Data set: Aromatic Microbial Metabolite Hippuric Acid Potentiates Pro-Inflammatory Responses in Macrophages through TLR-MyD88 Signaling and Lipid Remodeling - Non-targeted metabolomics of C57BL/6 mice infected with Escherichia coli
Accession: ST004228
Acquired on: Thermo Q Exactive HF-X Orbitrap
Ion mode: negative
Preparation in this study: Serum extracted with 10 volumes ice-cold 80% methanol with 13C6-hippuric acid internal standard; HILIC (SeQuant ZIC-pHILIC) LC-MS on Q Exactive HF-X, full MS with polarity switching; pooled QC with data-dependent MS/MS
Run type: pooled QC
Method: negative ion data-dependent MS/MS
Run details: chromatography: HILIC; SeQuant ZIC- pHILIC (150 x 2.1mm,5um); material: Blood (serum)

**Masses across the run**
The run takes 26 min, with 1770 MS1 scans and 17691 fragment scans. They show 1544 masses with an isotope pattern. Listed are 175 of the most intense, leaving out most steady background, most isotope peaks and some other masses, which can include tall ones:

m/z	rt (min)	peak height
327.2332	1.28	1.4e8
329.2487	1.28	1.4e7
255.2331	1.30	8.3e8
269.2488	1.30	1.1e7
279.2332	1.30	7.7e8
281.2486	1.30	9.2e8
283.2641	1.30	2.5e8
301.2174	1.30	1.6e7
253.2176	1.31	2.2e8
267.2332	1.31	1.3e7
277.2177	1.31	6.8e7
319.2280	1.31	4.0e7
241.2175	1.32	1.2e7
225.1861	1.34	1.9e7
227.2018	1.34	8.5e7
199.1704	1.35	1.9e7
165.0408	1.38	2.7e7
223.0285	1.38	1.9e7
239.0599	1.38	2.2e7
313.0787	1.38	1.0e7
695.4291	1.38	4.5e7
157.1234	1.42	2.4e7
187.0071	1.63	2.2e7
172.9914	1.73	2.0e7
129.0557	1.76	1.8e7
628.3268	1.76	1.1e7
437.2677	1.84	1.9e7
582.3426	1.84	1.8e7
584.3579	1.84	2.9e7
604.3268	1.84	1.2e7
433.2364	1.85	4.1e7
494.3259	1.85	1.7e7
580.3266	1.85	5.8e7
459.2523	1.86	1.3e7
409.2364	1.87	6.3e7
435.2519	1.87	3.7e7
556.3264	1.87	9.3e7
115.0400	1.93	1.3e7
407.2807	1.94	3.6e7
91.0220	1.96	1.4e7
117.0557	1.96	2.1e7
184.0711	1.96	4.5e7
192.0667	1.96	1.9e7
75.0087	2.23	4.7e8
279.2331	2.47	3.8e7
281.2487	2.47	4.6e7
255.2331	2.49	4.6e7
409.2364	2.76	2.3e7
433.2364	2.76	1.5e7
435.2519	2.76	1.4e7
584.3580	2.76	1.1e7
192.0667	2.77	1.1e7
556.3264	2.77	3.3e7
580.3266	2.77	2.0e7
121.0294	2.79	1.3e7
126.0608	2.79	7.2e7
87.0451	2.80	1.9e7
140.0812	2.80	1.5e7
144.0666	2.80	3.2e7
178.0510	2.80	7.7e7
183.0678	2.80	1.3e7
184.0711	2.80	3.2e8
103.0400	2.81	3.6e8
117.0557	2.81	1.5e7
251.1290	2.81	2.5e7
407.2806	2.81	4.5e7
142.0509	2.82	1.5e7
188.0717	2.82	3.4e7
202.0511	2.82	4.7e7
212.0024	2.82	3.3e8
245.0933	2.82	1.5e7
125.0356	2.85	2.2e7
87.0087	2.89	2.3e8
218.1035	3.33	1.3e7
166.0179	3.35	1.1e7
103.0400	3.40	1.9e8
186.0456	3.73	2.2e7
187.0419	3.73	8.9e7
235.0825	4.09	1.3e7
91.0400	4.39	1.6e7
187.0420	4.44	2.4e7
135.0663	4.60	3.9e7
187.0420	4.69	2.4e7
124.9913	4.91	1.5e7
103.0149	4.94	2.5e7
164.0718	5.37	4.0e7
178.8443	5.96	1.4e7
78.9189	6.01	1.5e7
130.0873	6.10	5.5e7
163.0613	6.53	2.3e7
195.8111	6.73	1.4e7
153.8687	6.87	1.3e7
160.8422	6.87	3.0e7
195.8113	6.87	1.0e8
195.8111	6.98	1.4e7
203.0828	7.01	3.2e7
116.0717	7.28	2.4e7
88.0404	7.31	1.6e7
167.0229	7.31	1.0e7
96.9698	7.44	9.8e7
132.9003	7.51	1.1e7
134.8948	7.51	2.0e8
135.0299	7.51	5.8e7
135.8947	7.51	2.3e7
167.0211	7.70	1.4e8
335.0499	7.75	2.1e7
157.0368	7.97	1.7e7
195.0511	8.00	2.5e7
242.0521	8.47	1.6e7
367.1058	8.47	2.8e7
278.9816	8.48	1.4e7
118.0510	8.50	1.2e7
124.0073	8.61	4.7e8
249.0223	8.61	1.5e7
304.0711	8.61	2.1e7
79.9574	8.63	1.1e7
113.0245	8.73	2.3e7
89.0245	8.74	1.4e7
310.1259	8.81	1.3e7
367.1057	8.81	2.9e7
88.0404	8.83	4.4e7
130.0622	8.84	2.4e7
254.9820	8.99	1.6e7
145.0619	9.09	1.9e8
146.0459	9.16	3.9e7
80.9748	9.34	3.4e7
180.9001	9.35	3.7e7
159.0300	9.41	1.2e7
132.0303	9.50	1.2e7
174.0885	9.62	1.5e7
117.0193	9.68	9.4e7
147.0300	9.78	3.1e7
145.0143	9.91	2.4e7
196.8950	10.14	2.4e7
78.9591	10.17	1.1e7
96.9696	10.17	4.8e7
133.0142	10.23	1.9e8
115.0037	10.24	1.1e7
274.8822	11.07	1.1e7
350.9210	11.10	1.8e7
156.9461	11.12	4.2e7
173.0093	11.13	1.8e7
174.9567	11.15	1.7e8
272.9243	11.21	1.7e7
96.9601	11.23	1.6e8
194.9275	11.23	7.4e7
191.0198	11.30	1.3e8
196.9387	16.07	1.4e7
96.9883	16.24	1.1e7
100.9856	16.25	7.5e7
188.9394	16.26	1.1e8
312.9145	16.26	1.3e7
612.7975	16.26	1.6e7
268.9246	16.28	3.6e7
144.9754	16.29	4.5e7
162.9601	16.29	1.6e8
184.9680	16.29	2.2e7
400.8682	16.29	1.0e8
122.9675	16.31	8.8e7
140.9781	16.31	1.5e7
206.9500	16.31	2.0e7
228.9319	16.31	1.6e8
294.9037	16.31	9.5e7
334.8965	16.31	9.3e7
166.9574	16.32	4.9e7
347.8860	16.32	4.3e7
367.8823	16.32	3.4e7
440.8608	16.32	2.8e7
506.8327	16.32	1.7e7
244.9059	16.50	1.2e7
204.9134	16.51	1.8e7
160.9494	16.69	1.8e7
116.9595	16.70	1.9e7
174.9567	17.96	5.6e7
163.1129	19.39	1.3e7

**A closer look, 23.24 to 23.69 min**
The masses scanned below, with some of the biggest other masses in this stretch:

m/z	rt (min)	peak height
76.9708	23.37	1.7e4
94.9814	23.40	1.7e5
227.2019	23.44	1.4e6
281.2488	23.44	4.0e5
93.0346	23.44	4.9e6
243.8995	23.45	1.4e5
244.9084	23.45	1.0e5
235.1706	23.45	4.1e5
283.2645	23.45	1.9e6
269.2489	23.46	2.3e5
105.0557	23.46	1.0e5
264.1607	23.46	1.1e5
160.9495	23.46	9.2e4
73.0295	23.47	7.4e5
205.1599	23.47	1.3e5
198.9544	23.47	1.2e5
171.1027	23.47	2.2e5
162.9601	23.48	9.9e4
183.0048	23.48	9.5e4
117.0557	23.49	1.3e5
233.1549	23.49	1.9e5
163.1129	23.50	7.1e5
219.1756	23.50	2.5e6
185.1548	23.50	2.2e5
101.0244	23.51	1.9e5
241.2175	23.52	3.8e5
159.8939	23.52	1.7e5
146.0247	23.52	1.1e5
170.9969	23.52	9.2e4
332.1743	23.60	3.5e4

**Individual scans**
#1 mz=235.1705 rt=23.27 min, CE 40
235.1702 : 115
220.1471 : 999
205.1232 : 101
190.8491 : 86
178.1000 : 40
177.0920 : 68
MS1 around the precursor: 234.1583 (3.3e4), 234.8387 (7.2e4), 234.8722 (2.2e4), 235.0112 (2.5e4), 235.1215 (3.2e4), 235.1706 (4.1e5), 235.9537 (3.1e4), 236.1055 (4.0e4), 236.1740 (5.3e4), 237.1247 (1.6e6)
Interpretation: Likely formula C15H24O2 ([M-H]-, ion C15H23O2-). (p = 1.00). Likely class: Phenols.
Possible structures for C15H24O2 [M-H]- (probability):
- 2,6-di-tert-butyl-4-methoxyphenol, COc1cc(C(C)(C)C)c(O)c(C(C)(C)C)c1: 0.31
- 2,5-Di-tert-butyl-4-methoxyphenol, COc1cc(C(C)(C)C)c(O)cc1C(C)(C)C: 0.16
- something else: 0.53
Annotated peaks:
- 177.0920 C11H13O2- loss of C4H10
- 205.1232 C13H17O2- loss of C2H6
- 220.1471 C14H20O2-•
- 235.1702 C15H23O2- (precursor)

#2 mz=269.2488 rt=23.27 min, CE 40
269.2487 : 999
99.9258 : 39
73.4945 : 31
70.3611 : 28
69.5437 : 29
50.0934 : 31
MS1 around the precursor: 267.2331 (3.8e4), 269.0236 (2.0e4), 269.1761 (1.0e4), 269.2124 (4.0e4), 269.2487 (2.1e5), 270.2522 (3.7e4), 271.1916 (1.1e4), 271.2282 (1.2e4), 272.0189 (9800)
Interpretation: Ion formula probably C17H33O2-. A better scan would help confirm this.

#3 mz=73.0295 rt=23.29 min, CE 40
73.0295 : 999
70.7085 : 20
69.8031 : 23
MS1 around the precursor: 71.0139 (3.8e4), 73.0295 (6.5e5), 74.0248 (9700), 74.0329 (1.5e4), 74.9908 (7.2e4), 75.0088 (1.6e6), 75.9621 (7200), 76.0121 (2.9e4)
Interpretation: Ion formula probably C3H5O2-. Possibly formed in the source.

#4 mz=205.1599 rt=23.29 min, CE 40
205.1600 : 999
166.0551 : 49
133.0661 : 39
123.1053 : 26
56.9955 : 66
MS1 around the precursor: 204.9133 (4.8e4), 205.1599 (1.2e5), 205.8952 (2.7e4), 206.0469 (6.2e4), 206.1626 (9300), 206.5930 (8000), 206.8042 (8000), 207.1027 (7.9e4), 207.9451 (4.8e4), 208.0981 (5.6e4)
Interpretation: Likely formula C14H22O ([M-H]-, ion C14H21O-).

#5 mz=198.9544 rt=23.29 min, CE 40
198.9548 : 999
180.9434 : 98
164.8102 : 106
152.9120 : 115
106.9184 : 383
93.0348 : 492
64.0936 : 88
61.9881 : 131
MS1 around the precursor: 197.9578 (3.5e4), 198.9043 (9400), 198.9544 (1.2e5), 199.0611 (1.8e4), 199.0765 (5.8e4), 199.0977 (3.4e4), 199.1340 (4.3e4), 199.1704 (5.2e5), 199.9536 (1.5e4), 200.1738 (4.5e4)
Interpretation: Formula: undetermined. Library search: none. The spectrum may be mixed.

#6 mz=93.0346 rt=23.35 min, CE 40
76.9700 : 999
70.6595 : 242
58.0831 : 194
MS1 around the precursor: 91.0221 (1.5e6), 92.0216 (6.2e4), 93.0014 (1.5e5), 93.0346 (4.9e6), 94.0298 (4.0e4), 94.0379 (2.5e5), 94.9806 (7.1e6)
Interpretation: Ion formula probably C6H5O-. A better scan would help confirm this. Much of the strong signal is not assigned to this ion.

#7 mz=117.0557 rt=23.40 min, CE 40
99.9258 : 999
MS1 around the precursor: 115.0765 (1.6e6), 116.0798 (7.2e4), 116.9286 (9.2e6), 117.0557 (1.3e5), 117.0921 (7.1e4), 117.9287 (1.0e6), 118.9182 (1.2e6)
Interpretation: Ion formula probably C5H9O3-. A better scan would help confirm this. The spectrum may be mixed.

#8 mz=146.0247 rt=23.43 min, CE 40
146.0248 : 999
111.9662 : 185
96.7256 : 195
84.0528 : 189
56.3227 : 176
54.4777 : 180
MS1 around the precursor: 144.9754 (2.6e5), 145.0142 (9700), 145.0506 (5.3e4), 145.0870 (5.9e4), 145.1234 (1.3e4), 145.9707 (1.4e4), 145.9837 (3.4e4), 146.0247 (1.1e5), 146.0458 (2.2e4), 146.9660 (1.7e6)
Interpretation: Ion formula probably C8H4NO2-. A better scan would help confirm this.

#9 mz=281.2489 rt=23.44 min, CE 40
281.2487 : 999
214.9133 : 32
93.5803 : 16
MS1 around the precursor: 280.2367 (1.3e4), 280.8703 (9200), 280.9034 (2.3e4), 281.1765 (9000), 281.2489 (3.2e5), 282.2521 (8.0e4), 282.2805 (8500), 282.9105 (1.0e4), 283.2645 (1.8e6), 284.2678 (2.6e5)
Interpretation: Ion formula probably C18H33O2-. A better scan would help confirm this.

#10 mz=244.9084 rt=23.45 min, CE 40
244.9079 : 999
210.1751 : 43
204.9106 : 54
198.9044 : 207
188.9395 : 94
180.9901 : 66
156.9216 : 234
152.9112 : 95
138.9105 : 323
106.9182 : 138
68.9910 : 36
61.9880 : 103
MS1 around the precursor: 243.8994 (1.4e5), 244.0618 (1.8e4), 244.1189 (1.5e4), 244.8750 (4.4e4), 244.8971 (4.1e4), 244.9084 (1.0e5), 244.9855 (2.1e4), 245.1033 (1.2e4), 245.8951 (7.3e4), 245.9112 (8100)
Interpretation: Likely inorganic or metal-containing ion. (p = 0.80) The spectrum may be mixed.

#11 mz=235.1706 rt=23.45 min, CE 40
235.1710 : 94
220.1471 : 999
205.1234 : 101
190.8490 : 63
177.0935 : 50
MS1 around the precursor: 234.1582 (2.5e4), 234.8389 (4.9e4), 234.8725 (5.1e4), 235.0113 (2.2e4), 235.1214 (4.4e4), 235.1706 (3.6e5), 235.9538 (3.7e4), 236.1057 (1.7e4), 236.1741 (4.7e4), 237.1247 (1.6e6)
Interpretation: Likely formula C15H24O2 ([M-H]-, ion C15H23O2-). (p = 1.00). Likely class: Phenols.
Possible structures for C15H24O2 [M-H]- (probability):
- 2,6-di-tert-butyl-4-methoxyphenol, COc1cc(C(C)(C)C)c(O)c(C(C)(C)C)c1: 0.31
- 2,5-Di-tert-butyl-4-methoxyphenol, COc1cc(C(C)(C)C)c(O)cc1C(C)(C)C: 0.16
- something else: 0.53
Annotated peaks:
- 205.1234 C13H17O2- loss of C2H6
- 220.1471 C14H20O2-•
- 235.1710 C15H23O2- (precursor)

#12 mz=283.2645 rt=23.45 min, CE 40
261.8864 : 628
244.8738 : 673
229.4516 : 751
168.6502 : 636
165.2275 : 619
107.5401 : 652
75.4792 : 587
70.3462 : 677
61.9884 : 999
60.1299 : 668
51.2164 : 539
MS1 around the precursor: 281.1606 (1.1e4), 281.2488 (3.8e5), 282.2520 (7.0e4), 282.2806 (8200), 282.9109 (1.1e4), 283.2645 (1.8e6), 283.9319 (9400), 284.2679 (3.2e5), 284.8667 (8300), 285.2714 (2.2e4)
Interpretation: Ion formula probably C18H35O2-. Much of the strong signal is not assigned to this ion.

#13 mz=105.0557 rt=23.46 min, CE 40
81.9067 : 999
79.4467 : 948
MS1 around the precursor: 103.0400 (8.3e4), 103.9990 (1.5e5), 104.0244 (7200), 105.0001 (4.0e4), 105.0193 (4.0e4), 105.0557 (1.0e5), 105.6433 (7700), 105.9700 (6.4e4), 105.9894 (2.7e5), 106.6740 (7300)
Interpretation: Ion formula C4H9O3-; adduct and structure open. A better scan would help confirm this. Much of the strong signal is not assigned to this ion.

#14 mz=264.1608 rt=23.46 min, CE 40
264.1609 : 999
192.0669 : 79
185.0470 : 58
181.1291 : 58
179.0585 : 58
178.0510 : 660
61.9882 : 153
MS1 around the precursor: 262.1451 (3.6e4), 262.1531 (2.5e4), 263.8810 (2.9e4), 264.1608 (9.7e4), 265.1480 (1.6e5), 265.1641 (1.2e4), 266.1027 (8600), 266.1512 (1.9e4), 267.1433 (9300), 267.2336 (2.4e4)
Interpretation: Ion formula C15H22NO3-; adduct and structure open. (p = 0.99).
Annotated peaks:
- 178.0510 C9H8NO3- loss of C6H14
- 192.0669 C10H10NO3- loss of C5H12
- 264.1609 C15H22NO3- (precursor)

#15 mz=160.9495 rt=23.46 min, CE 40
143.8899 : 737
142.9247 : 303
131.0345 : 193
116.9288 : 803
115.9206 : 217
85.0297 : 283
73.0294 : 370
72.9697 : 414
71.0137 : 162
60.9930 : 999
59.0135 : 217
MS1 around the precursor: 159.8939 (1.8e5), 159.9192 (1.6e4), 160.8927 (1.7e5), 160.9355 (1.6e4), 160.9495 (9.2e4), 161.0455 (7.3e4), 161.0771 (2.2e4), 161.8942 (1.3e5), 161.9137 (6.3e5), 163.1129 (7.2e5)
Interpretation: Likely inorganic or metal-containing ion. (p = 0.80) The spectrum may be mixed.

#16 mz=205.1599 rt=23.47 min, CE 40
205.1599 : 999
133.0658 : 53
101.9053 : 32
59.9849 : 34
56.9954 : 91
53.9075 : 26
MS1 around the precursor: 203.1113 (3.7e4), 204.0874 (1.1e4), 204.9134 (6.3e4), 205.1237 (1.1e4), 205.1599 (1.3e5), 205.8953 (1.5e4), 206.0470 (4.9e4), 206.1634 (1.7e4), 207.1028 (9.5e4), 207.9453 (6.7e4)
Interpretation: Ion formula probably C14H21O-.

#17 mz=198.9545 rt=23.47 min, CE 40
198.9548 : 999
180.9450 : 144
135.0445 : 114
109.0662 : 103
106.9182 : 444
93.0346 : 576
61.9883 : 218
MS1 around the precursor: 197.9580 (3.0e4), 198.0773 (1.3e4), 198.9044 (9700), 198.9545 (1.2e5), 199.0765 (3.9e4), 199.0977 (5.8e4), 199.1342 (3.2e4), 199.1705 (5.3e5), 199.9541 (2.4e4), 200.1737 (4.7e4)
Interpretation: Formula: undetermined. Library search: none. The spectrum may be mixed.

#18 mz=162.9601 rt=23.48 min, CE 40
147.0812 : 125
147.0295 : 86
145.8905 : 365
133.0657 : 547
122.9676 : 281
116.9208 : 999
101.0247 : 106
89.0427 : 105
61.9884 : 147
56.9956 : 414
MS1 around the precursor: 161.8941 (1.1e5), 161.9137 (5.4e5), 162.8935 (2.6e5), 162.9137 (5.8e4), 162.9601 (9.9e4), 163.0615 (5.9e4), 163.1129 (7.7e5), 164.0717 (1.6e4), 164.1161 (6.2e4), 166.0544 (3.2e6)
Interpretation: Formula: undetermined. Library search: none. The spectrum may be mixed.

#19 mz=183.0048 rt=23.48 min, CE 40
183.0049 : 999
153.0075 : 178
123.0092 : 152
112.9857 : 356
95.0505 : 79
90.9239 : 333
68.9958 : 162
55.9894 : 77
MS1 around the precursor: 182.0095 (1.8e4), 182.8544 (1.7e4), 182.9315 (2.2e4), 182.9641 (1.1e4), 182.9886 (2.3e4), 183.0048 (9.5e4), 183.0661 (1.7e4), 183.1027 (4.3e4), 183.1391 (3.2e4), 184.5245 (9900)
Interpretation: Ion formula probably C6H3N2O5-. The call may need more than this one scan. The spectrum may be mixed.

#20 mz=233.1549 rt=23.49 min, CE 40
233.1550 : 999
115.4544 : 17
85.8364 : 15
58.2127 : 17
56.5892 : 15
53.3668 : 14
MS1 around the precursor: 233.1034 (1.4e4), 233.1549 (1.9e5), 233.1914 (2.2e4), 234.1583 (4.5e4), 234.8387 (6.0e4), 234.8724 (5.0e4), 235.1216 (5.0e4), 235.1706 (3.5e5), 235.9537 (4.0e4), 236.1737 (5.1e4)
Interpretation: Ion formula C15H21O2-; adduct and structure open. A better scan would help confirm this.

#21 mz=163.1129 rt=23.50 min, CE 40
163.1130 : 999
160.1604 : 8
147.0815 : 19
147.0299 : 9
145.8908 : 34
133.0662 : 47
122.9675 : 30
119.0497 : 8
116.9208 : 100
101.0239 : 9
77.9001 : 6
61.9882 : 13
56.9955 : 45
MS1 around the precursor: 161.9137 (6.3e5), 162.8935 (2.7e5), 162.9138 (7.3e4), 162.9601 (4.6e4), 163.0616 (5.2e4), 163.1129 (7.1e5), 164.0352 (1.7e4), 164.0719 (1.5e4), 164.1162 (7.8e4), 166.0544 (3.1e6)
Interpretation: Ion formula C11H15O-; adduct and structure open.

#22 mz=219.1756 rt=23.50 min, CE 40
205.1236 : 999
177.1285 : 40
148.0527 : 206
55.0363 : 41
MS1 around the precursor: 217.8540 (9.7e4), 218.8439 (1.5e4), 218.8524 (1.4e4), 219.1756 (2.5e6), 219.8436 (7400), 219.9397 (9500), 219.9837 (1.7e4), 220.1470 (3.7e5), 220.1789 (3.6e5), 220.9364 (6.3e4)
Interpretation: Ion formula probably C15H23O-. Much of the strong signal is not assigned to this ion.

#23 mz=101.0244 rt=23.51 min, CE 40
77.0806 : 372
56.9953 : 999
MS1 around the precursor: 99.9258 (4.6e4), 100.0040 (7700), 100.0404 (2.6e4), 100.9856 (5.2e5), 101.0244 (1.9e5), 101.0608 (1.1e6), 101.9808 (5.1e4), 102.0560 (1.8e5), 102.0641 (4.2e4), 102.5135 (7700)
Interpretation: Ion formula C4H5O3-; adduct and structure open. A better scan would help confirm this. The spectrum may be mixed.

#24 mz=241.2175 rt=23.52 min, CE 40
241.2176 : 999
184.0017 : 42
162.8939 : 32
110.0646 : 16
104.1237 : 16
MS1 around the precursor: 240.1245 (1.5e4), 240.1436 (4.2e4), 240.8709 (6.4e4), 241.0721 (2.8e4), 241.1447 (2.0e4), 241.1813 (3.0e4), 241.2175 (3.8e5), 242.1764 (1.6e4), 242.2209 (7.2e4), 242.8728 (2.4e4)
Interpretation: Ion formula probably C15H29O2-.

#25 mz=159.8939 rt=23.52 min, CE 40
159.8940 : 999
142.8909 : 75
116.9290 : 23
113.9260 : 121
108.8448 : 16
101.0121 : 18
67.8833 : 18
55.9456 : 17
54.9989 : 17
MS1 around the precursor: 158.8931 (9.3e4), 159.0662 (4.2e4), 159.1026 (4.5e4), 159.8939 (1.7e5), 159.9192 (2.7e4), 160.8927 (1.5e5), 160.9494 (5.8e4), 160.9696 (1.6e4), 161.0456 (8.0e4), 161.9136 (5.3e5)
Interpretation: Likely inorganic or metal-containing ion. (p = 0.80)

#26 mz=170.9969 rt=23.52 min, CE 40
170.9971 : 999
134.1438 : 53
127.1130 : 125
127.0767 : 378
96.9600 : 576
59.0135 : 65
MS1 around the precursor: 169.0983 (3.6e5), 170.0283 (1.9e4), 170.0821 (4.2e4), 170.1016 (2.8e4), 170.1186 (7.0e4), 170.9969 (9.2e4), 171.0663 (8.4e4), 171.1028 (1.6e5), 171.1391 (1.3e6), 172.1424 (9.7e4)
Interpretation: Ion formula C3H7O6S-; adduct and structure open. (p = 0.91). Likely class: Organic sulfuric acids and derivatives.
Annotated peaks:
- 59.0135 C2H3O2-
- 96.9600 HO4S- loss of C3H6O2
- 170.9971 C3H7O6S- (precursor)

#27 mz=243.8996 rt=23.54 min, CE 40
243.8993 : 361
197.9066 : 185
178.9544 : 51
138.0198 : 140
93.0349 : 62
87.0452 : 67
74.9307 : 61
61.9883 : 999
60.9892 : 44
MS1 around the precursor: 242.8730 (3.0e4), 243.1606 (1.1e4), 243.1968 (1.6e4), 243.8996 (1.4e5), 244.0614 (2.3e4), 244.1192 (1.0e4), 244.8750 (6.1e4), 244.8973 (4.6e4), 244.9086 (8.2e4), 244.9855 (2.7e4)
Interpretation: Formula: undetermined. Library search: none.

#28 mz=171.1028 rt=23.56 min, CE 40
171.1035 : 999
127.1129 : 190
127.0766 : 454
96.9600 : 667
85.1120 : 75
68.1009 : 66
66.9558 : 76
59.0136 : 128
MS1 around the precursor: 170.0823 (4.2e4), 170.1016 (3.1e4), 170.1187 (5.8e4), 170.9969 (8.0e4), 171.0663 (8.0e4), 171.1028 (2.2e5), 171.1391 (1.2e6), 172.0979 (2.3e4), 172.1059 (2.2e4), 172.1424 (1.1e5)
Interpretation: Ion formula probably C9H15O3-. The spectrum may be mixed.

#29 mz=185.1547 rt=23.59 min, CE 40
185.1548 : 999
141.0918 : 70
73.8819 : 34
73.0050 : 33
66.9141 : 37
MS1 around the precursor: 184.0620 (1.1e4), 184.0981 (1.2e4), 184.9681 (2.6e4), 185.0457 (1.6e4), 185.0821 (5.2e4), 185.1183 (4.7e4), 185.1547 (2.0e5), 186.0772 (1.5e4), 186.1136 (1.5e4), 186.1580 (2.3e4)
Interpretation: Likely formula C11H22O2 ([M-H]-, ion C11H21O2-).

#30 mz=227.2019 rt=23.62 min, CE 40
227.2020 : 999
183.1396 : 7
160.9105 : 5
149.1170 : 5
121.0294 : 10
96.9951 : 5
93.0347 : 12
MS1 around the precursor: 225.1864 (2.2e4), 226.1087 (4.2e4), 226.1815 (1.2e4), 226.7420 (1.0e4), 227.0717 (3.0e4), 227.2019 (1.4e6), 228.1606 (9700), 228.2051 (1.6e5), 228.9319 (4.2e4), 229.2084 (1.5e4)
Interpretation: Ion formula C14H27O2-; adduct and structure open.

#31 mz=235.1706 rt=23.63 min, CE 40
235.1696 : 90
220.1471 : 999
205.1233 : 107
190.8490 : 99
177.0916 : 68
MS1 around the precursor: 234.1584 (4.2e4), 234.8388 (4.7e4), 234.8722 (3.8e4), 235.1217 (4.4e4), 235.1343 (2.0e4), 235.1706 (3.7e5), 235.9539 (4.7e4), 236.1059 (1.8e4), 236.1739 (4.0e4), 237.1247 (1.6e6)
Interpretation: Likely formula C15H24O2 ([M-H]-, ion C15H23O2-). (p = 0.99).
Possible structures for C15H24O2 [M-H]- (probability):
- 2,6-di-tert-butyl-4-methoxyphenol, COc1cc(C(C)(C)C)c(O)c(C(C)(C)C)c1: 0.31
- 2,5-Di-tert-butyl-4-methoxyphenol, COc1cc(C(C)(C)C)c(O)cc1C(C)(C)C: 0.16
- something else: 0.53
Annotated peaks:
- 177.0916 C11H13O2- loss of C4H10
- 205.1233 C13H17O2- loss of C2H6
- 220.1471 C14H20O2-•
- 235.1696 C15H23O2- (precursor)

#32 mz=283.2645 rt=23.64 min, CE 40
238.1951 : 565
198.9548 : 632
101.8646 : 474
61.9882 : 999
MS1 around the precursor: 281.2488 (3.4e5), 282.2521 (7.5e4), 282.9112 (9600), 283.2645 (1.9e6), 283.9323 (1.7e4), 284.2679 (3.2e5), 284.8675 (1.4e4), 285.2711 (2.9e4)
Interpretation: Ion formula C18H35O2-; adduct and structure open. Much of the strong signal is not assigned to this ion.

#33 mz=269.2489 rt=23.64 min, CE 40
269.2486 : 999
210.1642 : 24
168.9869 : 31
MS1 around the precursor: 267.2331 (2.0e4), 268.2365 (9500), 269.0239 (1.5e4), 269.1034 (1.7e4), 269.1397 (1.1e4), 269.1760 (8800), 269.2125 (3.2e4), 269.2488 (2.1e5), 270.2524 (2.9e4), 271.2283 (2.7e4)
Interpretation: Ion formula probably C17H33O2-. A better scan would help confirm this.

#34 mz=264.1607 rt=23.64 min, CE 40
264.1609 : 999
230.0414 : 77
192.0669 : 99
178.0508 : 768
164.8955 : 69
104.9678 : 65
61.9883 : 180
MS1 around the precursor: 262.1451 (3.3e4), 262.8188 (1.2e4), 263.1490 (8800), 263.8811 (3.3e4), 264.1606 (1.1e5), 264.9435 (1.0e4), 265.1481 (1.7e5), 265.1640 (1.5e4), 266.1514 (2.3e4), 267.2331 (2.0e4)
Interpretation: Ion formula probably C15H22NO3-. (p = 0.68).
Annotated peaks:
- 178.0508 C9H8NO3- loss of C6H14
- 192.0669 C10H10NO3- loss of C5H12
- 264.1609 C15H22NO3- (precursor)

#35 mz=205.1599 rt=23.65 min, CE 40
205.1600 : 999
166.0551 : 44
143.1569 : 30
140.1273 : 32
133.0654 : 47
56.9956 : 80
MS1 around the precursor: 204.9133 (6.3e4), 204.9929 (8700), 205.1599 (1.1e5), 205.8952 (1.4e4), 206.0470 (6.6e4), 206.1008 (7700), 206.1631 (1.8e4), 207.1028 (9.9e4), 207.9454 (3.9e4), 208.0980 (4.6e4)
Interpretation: Ion formula probably C14H21O-.

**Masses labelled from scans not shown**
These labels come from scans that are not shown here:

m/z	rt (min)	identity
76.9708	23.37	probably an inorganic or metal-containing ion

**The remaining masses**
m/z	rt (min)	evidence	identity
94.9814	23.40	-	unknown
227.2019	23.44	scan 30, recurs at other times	probably C14H27O2- (perhaps background, or a peak's tail)
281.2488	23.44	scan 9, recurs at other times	tentatively C18H33O2- (perhaps background, or a peak's tail)
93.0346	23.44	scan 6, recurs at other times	tentatively C6H5O- (the spectrum may be mixed) (perhaps background, or a peak's tail)
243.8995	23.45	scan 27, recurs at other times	unknown (perhaps background, or a peak's tail)
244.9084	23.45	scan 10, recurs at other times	probably an inorganic or metal-containing ion (perhaps background, or a peak's tail)
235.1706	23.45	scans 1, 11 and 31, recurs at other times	probably C15H24O2 [M-H]- (perhaps background, or a peak's tail)
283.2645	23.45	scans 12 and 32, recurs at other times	tentatively C18H35O2- (the spectrum may be mixed) (perhaps background, or a peak's tail)
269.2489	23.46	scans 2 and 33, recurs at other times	tentatively C17H33O2- (perhaps background, or a peak's tail)
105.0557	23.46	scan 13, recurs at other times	probably C4H9O3- (the spectrum may be mixed) (perhaps background, or a peak's tail)
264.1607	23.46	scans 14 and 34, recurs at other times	C15H22NO3- (perhaps background, or a peak's tail)
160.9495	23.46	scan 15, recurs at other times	probably an inorganic or metal-containing ion (perhaps background, or a peak's tail)
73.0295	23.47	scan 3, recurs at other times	tentatively C3H5O2- (perhaps background, or a peak's tail)
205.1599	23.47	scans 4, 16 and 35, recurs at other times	probably C14H22O [M-H]- (perhaps background, or a peak's tail)
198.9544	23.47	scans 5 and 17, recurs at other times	unknown (perhaps background, or a peak's tail)
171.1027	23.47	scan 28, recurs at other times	tentatively C9H15O3- (the spectrum may be mixed) (perhaps background, or a peak's tail)
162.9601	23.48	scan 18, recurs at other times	unknown (perhaps background, or a peak's tail)
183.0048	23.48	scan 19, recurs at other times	tentatively C6H3N2O5- (the spectrum may be mixed) (perhaps background, or a peak's tail)
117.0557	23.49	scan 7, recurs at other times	tentatively C5H9O3- (the spectrum may be mixed) (perhaps background, or a peak's tail)
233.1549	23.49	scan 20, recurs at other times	probably C15H21O2- (perhaps background, or a peak's tail)
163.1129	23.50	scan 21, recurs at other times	probably C11H15O- (perhaps background, or a peak's tail)
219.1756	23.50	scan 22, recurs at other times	tentatively C15H23O- (the spectrum may be mixed) (perhaps background, or a peak's tail)
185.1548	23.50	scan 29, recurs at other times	probably C11H22O2 [M-H]- (perhaps background, or a peak's tail)
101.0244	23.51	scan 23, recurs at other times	probably C4H5O3- (the spectrum may be mixed) (perhaps background, or a peak's tail)
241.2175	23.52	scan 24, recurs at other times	tentatively C15H29O2- (perhaps background, or a peak's tail)
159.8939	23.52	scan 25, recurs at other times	probably an inorganic or metal-containing ion (perhaps background, or a peak's tail)
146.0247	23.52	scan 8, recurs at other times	tentatively C8H4NO2- (perhaps background, or a peak's tail)
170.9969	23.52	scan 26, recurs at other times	C3H7O6S- (perhaps background, or a peak's tail)
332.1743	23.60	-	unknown